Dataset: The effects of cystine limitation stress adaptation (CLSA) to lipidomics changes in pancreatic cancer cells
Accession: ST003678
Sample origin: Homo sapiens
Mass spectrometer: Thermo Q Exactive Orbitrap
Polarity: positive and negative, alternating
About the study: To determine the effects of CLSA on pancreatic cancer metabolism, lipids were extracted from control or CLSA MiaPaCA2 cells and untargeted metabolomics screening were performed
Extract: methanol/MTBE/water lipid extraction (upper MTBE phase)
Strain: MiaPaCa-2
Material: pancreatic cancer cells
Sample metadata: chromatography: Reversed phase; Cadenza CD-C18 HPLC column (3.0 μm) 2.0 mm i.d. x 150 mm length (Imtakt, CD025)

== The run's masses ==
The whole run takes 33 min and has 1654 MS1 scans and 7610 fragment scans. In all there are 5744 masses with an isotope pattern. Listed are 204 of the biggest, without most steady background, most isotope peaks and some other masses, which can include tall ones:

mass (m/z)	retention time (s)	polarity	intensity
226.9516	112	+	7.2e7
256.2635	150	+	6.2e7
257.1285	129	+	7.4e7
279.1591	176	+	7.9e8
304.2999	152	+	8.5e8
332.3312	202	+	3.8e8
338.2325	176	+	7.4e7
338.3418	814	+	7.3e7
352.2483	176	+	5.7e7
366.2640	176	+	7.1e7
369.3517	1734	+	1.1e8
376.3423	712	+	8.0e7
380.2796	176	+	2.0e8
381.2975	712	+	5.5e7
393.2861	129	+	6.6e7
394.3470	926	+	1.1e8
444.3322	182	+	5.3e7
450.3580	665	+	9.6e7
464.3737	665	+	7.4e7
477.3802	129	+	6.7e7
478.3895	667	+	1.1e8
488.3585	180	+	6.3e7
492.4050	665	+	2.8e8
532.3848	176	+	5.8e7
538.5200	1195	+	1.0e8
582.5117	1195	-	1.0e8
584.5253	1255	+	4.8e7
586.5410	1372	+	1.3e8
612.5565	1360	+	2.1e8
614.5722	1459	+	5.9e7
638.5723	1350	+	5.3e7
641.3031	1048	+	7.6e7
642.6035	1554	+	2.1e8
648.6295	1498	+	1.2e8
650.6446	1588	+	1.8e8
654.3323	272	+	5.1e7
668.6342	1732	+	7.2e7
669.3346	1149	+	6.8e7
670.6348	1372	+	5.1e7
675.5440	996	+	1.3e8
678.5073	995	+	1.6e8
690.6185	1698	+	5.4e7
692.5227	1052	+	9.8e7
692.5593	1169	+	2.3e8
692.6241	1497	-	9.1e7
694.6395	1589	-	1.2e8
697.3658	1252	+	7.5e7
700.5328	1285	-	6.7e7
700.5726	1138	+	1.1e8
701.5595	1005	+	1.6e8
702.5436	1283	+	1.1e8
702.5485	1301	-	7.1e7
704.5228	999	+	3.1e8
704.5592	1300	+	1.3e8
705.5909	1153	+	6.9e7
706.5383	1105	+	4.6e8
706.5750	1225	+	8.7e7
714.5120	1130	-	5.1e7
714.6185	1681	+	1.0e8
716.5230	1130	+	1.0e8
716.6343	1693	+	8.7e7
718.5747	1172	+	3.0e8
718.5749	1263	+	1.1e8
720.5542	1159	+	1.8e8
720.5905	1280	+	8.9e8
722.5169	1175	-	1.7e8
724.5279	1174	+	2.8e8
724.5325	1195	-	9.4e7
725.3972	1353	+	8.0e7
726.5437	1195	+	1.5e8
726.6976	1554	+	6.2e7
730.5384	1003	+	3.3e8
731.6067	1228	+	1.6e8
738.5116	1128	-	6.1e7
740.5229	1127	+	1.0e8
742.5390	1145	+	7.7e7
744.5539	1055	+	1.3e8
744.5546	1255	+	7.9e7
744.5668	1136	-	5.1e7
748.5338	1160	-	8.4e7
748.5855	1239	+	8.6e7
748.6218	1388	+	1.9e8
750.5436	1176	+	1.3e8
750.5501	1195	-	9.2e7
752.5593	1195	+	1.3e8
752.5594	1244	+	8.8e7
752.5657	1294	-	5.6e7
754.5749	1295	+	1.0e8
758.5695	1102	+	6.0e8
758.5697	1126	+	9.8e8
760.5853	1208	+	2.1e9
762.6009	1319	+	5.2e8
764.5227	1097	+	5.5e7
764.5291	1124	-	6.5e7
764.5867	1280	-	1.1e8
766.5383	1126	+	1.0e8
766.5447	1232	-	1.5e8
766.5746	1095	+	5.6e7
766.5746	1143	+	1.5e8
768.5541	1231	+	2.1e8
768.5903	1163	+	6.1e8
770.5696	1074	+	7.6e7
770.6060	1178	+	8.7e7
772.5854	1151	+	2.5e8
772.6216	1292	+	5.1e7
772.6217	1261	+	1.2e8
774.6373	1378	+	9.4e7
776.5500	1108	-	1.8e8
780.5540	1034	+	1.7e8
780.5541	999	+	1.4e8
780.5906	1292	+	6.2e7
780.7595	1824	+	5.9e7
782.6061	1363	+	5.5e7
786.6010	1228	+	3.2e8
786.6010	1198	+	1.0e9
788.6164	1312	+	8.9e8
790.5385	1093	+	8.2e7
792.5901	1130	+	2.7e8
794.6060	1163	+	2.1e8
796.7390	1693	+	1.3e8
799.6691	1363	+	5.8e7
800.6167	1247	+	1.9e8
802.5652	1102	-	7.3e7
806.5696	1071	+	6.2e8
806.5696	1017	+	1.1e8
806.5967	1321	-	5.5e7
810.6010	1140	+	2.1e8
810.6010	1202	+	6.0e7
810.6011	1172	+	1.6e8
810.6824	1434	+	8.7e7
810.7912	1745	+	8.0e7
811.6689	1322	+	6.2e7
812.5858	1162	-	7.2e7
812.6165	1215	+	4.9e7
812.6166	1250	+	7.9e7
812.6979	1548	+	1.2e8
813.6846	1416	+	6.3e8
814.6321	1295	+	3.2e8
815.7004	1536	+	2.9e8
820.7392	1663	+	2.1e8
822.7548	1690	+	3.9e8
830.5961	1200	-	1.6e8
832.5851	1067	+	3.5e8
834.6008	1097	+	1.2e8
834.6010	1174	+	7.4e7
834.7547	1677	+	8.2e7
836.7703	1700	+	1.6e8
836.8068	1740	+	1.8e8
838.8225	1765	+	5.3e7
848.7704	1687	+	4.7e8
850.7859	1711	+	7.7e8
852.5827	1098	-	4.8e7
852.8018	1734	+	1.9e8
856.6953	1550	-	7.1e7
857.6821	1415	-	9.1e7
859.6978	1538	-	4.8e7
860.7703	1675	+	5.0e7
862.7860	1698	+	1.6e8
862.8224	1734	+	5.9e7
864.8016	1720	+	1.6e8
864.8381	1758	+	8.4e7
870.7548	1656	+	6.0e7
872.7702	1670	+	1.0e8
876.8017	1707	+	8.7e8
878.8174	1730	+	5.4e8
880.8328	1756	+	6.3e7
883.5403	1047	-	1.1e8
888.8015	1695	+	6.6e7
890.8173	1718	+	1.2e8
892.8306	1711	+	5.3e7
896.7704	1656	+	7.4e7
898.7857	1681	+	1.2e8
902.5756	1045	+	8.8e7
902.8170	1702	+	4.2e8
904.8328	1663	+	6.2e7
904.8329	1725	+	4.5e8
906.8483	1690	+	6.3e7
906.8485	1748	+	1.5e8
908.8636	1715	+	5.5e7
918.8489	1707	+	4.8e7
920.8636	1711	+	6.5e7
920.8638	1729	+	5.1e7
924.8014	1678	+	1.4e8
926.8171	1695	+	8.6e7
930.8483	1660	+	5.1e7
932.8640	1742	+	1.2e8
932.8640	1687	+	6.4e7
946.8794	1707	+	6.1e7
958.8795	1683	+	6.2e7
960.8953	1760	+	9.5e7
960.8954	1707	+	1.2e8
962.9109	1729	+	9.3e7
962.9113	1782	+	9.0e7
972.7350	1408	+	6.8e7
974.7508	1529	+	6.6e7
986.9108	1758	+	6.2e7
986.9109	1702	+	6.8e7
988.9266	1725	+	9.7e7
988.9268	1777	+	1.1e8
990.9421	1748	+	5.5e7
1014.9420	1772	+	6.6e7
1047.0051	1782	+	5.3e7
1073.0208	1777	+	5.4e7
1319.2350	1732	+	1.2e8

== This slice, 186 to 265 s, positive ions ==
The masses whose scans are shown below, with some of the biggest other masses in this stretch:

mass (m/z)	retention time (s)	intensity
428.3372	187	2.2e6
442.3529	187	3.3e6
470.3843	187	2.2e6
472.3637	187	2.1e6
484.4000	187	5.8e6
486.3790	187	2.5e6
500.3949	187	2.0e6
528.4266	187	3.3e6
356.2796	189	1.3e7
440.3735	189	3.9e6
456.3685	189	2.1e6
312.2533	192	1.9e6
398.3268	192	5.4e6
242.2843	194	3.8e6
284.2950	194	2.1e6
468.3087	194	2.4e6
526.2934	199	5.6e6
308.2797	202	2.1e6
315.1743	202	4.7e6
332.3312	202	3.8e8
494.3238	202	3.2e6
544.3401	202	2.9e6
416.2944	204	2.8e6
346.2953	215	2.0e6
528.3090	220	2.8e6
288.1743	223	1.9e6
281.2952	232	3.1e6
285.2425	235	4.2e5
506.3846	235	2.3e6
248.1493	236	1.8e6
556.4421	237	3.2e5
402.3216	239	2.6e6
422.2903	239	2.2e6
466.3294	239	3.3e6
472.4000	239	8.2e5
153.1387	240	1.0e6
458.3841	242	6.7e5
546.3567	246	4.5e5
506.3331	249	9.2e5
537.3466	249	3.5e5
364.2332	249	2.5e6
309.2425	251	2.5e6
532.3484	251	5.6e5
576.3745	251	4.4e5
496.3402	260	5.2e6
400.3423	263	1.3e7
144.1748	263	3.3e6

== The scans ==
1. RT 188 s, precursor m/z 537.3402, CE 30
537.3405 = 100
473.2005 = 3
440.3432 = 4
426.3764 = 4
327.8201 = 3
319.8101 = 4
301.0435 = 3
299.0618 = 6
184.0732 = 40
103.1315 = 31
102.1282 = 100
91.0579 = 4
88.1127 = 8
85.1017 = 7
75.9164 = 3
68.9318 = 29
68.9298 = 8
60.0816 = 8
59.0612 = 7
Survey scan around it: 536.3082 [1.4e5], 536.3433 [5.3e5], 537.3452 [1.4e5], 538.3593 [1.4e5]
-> By mass alone: 102.1282 C6H16N+, 88.1127 C5H14N+, 85.1017 C6H13+, 59.0612 C2H7N2+. Formula: undetermined. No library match.

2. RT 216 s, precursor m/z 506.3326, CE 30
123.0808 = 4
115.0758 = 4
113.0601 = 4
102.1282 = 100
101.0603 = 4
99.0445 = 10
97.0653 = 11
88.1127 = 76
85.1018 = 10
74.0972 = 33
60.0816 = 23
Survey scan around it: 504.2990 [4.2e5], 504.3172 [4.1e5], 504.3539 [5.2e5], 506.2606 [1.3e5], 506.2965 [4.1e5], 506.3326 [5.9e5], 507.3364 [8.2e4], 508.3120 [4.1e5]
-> Candidate ion formulas, none certain: C25H48NO9+, score 0.80. If C25H48NO9+: fragment formulas: 123.0808 C8H11O+, 115.0758 C6H11O2+, 113.0601 C6H9O2+, 99.0445 C5H7O2+, 97.0653 C6H9O+, 85.1018 C6H13+. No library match.

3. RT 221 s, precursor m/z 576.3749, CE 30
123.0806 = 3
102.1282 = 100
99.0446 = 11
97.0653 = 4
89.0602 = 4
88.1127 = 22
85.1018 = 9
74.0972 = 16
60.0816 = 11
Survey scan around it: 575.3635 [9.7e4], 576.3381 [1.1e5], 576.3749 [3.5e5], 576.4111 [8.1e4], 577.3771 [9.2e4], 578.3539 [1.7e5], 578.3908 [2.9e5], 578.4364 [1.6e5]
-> Tentative composition C29H54NO10+. This spectrum alone may not be enough to confirm it. Confidence 0.75.
Peak formulas, by exact mass:
- m/z 85.1018 C6H13+
- m/z 89.0602 C4H9O2+
- m/z 99.0446 C5H7O2+

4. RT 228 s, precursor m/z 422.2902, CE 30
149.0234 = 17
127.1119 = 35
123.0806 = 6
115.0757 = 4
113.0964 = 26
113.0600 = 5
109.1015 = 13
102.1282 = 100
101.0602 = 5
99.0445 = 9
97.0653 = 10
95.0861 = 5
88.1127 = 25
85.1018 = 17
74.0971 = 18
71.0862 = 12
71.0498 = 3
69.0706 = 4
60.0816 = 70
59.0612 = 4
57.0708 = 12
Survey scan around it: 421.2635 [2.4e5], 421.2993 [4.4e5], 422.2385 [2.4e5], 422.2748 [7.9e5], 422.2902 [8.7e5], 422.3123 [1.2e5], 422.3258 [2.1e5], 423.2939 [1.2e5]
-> By mass alone: 127.1119 C8H15O+, 123.0806 C8H11O+, 113.0964 C7H13O+, 109.1015 C8H13+, 102.1282 C6H16N+, 99.0445 C5H7O2+, 97.0653 C6H9O+, 95.0861 C7H11+, 88.1127 C5H14N+, 85.1018 C6H13+, 74.0971 C4H12N+, 71.0862 C5H11+. Formula: undetermined. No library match. The spectrum may be mixed.

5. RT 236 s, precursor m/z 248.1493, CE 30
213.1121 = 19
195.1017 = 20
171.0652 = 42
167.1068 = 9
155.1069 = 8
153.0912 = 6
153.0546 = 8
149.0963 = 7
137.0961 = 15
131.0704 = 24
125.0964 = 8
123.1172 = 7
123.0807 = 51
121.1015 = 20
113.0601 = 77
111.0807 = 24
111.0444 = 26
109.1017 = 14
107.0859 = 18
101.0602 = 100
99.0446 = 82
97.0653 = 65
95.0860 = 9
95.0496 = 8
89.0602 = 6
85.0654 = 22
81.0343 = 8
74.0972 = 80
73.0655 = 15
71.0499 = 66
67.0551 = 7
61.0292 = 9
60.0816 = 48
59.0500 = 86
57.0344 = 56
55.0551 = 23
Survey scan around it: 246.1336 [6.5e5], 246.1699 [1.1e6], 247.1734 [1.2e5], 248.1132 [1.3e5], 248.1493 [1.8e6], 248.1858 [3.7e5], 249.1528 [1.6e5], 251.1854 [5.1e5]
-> Tentative composition C11H22NO5+. Confidence 0.87.
Peak formulas, by exact mass:
- m/z 55.0551 C4H7+ (loss of C7H15NO5)
- m/z 57.0344 C3H5O+ (loss of C8H17NO4)
- m/z 59.0500 C3H7O+ (loss of C8H15NO4)
- m/z 61.0292 C2H5O2+ (loss of C9H17NO3)
- m/z 67.0551 C5H7+ (loss of C6H15NO5)
- m/z 71.0499 C4H7O+ (loss of C7H15NO4)
- m/z 73.0655 C4H9O+ (loss of C7H13NO4)
- m/z 81.0343 C5H5O+
- m/z 85.0654 C5H9O+ (loss of C6H13NO4)
- m/z 89.0602 C4H9O2+ (loss of C7H13NO3)
- m/z 95.0496 C6H7O+
- m/z 95.0860 C7H11+ (loss of C4H11NO5)
- m/z 97.0653 C6H9O+ (loss of C5H13NO4)
- m/z 99.0446 C5H7O2+ (loss of C6H15NO3)
- m/z 101.0602 C5H9O2+ (loss of C6H13NO3)
- m/z 107.0859 C8H11+
- m/z 109.1017 C8H13+ (loss of C3H9NO5)
- m/z 111.0444 C6H7O2+
- m/z 111.0807 C7H11O+ (loss of C4H11NO4)
- m/z 113.0601 C6H9O2+ (loss of C5H13NO3)
- m/z 121.1015 C9H13+
- m/z 123.0807 C8H11O+
- m/z 123.1172 C9H15+ (loss of C2H7NO5)
- m/z 125.0964 C8H13O+ (loss of C3H9NO4)
- m/z 131.0704 C6H11O3+ (loss of C5H11NO2)
- m/z 137.0961 C9H13O+
- m/z 149.0963 C10H13O+
- m/z 153.0546 C8H9O3+
- m/z 153.0912 C9H13O2+
- m/z 155.1069 C9H15O2+ (loss of C2H7NO3)
- m/z 167.1068 C10H15O2+
- m/z 171.0652 C8H11O4+
- m/z 195.1017 C11H15O3+ (loss of 2 H2O + NH3)
- m/z 213.1121 C11H17O4+ (loss of H2O + NH3)

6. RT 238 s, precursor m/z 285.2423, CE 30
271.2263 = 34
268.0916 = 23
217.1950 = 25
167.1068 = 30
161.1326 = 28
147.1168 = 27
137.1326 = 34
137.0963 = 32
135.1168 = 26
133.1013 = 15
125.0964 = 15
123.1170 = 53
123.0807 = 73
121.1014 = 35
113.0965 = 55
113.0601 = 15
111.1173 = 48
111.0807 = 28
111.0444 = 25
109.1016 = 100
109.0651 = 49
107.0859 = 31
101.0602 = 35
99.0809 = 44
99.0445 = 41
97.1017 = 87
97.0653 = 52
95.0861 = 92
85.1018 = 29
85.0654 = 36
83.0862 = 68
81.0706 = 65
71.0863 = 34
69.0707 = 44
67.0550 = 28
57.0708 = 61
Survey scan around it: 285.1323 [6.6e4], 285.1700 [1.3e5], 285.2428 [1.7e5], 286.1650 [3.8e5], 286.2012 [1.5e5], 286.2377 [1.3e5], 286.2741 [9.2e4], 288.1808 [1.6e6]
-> Ion C17H33O3+, likely [M+H]+ of C17H32O3; structure open. Confidence 0.92.
Peak formulas, by exact mass:
- m/z 57.0708 C4H9+
- m/z 67.0550 C5H7+
- m/z 69.0707 C5H9+
- m/z 71.0863 C5H11+
- m/z 81.0706 C6H9+
- m/z 83.0862 C6H11+
- m/z 85.0654 C5H9O+
- m/z 85.1018 C6H13+
- m/z 95.0861 C7H11+ (loss of C10H22O3)
- m/z 97.0653 C6H9O+ (loss of C11H24O2)
- m/z 97.1017 C7H13+ (loss of C10H20O3)
- m/z 99.0445 C5H7O2+ (loss of C12H26O)
- m/z 99.0809 C6H11O+ (loss of C11H22O2)
- m/z 101.0602 C5H9O2+ (loss of C12H24O)
- m/z 107.0859 C8H11+
- m/z 109.0651 C7H9O+
- m/z 109.1016 C8H13+ (loss of C9H20O3)
- m/z 111.0444 C6H7O2+
- m/z 111.0807 C7H11O+ (loss of C10H22O2)
- m/z 111.1173 C8H15+ (loss of C9H18O3)
- m/z 113.0601 C6H9O2+ (loss of C11H24O)
- m/z 113.0965 C7H13O+ (loss of C10H20O2)
- m/z 121.1014 C9H13+
- m/z 123.0807 C8H11O+
- m/z 123.1170 C9H15+ (loss of C8H18O3)
- m/z 125.0964 C8H13O+ (loss of C9H20O2)
- m/z 133.1013 C10H13+
- m/z 135.1168 C10H15+
- m/z 137.0963 C9H13O+
- m/z 137.1326 C10H17+ (loss of C7H16O3)
- m/z 147.1168 C11H15+
- m/z 217.1950 C16H25+
- m/z 271.2263 C16H31O3+ (loss of CH2)

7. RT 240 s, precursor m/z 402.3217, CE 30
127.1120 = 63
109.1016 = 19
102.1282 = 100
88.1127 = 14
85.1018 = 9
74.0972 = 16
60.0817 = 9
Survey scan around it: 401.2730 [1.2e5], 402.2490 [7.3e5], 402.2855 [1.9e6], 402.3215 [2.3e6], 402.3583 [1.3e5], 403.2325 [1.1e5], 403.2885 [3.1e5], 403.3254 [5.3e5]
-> Composition C22H44NO5+; not identified further. Confidence 0.92.
Peak formulas, by exact mass:
- m/z 85.1018 C6H13+
- m/z 109.1016 C8H13+
- m/z 127.1120 C8H15O+

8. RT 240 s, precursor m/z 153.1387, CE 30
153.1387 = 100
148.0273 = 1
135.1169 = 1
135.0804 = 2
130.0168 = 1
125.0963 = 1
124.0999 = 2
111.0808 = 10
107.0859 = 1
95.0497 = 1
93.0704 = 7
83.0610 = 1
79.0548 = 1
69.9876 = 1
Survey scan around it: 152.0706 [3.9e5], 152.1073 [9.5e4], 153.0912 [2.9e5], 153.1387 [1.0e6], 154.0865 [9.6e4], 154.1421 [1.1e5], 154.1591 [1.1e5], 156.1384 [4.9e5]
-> Tentative composition C9H17N2+.

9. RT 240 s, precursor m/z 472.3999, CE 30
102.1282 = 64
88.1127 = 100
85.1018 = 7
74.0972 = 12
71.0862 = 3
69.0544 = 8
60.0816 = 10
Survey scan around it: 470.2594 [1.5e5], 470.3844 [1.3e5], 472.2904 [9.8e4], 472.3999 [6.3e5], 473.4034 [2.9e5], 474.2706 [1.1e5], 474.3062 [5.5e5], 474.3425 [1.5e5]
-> Formula only (level 4): ion C27H54NO5+; adduct uncertain.
Peak formulas, by exact mass:
- m/z 60.0816 C3H10N+
- m/z 74.0972 C4H12N+
- m/z 85.1018 C6H13+
- m/z 88.1127 C5H14N+
- m/z 102.1282 C6H16N+

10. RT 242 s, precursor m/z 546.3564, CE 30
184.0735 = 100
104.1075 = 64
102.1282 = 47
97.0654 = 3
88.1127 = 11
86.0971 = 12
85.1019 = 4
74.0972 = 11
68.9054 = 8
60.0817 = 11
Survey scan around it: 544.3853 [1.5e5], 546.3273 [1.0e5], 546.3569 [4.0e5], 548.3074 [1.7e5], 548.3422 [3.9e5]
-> Lipid: LPC 20:3 (C28H52NO7P, [M+H]+).
Peak formulas, by exact mass:
- m/z 60.0817 C3H10N+
- m/z 74.0972 C4H12N+
- m/z 86.0971 C5H12N+
- m/z 88.1127 C5H14N+
- m/z 102.1282 C6H16N+
- m/z 104.1075 C5H14NO+
- m/z 184.0735 C5H15NO4P+

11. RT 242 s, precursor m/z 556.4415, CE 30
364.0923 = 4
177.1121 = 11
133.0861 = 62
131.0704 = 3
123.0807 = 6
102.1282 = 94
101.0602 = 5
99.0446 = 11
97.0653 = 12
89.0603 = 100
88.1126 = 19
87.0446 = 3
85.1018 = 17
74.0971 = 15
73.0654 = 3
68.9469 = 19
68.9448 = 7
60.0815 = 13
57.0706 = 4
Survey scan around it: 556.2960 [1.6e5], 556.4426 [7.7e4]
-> Tentative composition C28H62NO9+. Confidence 0.88. The spectrum may be mixed.
Peak formulas, by exact mass:
- m/z 85.1018 C6H13+
- m/z 89.0603 C4H9O2+
- m/z 97.0653 C6H9O+
- m/z 99.0446 C5H7O2+
- m/z 101.0602 C5H9O2+
- m/z 123.0807 C8H11O+
- m/z 133.0861 C6H13O3+
- m/z 177.1121 C8H17O4+

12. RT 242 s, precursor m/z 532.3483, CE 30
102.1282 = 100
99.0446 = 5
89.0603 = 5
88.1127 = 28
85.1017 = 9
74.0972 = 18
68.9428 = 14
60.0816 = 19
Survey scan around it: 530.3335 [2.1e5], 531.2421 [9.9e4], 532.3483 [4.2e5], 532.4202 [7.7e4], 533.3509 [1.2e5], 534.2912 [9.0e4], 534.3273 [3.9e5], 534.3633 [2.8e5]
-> Tentative composition C27H50NO9+. This spectrum alone may not be enough to confirm it. Confidence 0.58.
Peak formulas, by exact mass:
- m/z 85.1017 C6H13+
- m/z 89.0603 C4H9O2+
- m/z 99.0446 C5H7O2+

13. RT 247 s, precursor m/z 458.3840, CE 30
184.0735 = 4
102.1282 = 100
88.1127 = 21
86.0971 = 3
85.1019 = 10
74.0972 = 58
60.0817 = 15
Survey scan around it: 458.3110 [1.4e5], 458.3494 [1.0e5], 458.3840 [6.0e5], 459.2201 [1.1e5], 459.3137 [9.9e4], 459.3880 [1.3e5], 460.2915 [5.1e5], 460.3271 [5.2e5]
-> Tentative composition C26H52NO5+. Confidence 0.51.
Peak formulas, by exact mass:
- m/z 60.0817 C3H10N+
- m/z 74.0972 C4H12N+
- m/z 85.1019 C6H13+
- m/z 88.1127 C5H14N+
- m/z 102.1282 C6H16N+

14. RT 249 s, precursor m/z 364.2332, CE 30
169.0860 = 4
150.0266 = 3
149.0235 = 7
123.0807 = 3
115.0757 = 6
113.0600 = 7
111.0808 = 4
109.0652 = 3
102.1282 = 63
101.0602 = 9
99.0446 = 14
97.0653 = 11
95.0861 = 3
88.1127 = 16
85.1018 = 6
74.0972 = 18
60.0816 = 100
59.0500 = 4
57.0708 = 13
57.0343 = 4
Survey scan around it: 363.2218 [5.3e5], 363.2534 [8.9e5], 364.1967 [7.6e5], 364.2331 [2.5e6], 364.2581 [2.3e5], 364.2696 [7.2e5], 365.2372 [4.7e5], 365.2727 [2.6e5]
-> Composition C17H34NO7+; not identified further. Confidence 0.92.
Peak formulas, by exact mass:
- m/z 57.0708 C4H9+
- m/z 85.1018 C6H13+
- m/z 97.0653 C6H9O+
- m/z 99.0446 C5H7O2+
- m/z 101.0602 C5H9O2+
- m/z 111.0808 C7H11O+
- m/z 113.0600 C6H9O2+
- m/z 115.0757 C6H11O2+
- m/z 149.0235 C8H5O3+
- m/z 169.0860 C9H13O3+

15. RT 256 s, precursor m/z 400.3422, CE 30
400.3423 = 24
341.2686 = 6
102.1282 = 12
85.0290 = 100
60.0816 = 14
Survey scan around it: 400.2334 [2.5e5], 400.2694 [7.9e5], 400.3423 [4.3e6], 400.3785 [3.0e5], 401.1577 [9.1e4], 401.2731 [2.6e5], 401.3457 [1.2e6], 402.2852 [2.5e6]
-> Composition C23H46NO4+; not identified further. Confidence 1.00. Likely class: Fatty Acyls.
Peak formulas, by exact mass:
- m/z 60.0816 C3H10N+
- m/z 85.0290 C4H5O2+
- m/z 102.1282 C6H16N+
- m/z 341.2686 C20H37O4+ (loss of C3H9N)
- m/z 400.3423 precursor

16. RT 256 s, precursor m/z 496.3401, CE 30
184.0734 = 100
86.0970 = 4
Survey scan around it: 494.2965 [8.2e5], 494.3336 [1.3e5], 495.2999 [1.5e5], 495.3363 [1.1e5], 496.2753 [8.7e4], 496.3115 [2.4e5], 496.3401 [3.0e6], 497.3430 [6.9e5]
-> Composition C24H51NO7P+; not identified further. Confidence 0.99. Likely class: Glycerophospholipids.
Peak formulas, by exact mass:
- m/z 86.0970 C5H12N+
- m/z 184.0734 C5H15NO4P+

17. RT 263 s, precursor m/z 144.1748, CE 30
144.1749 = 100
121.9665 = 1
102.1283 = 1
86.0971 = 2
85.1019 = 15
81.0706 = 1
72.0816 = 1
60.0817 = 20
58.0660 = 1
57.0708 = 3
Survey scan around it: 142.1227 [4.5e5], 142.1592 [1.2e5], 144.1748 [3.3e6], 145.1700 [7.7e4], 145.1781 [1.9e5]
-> Tentative composition C9H22N+. This spectrum alone may not be enough to confirm it. Confidence 0.84.
Peak formulas, by exact mass:
- m/z 57.0708 C4H9+ (loss of C5H13N)
- m/z 60.0817 C3H10N+ (loss of C6H12)
- m/z 72.0816 C4H10N+ (loss of C5H12)
- m/z 85.1019 C6H13+ (loss of C3H9N)
- m/z 86.0971 C5H12N+ (loss of C4H10)
- m/z 102.1283 C6H16N+ (loss of C3H6)
- m/z 144.1749 precursor

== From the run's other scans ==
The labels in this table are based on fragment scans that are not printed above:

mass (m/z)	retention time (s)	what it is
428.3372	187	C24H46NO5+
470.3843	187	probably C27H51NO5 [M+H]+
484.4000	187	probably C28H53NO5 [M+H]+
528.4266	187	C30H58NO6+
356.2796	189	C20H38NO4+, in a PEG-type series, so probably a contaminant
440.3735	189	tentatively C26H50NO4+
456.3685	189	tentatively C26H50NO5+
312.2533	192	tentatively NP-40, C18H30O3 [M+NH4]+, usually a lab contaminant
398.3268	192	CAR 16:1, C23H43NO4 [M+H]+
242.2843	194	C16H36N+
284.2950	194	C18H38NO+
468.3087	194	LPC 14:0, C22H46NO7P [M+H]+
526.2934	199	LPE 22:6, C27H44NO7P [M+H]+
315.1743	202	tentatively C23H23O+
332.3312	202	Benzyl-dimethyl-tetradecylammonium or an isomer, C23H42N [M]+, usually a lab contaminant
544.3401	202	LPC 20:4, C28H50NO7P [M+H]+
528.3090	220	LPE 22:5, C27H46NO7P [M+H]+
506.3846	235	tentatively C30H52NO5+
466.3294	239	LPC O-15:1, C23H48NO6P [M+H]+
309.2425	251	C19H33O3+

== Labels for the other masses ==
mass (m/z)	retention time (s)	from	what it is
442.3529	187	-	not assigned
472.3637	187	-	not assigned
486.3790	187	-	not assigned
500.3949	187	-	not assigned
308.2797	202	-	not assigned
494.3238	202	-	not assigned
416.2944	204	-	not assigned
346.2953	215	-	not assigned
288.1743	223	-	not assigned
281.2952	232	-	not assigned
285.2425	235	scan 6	probably C17H32O3 [M+H]+
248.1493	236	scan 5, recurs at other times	tentatively C11H22NO5+ (perhaps background, or a peak's tail)
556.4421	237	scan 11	tentatively C28H62NO9+ (the spectrum may be mixed)
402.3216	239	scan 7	C22H44NO5+
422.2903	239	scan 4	not assigned
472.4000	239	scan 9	C27H54NO5+
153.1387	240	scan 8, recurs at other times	tentatively C9H17N2+ (perhaps background, or a peak's tail)
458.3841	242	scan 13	tentatively C26H52NO5+
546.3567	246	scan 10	LPC 20:3, C28H52NO7P [M+H]+
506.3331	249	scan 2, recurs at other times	not assigned (perhaps background, or a peak's tail)
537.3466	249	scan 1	not assigned
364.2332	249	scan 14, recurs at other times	C17H34NO7+ (perhaps background, or a peak's tail)
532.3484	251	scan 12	tentatively C27H50NO9+
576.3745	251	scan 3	tentatively C29H54NO10+
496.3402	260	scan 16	C24H51NO7P+
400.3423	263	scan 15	C23H46NO4+
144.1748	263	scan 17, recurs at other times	tentatively C9H22N+ (perhaps background, or a peak's tail)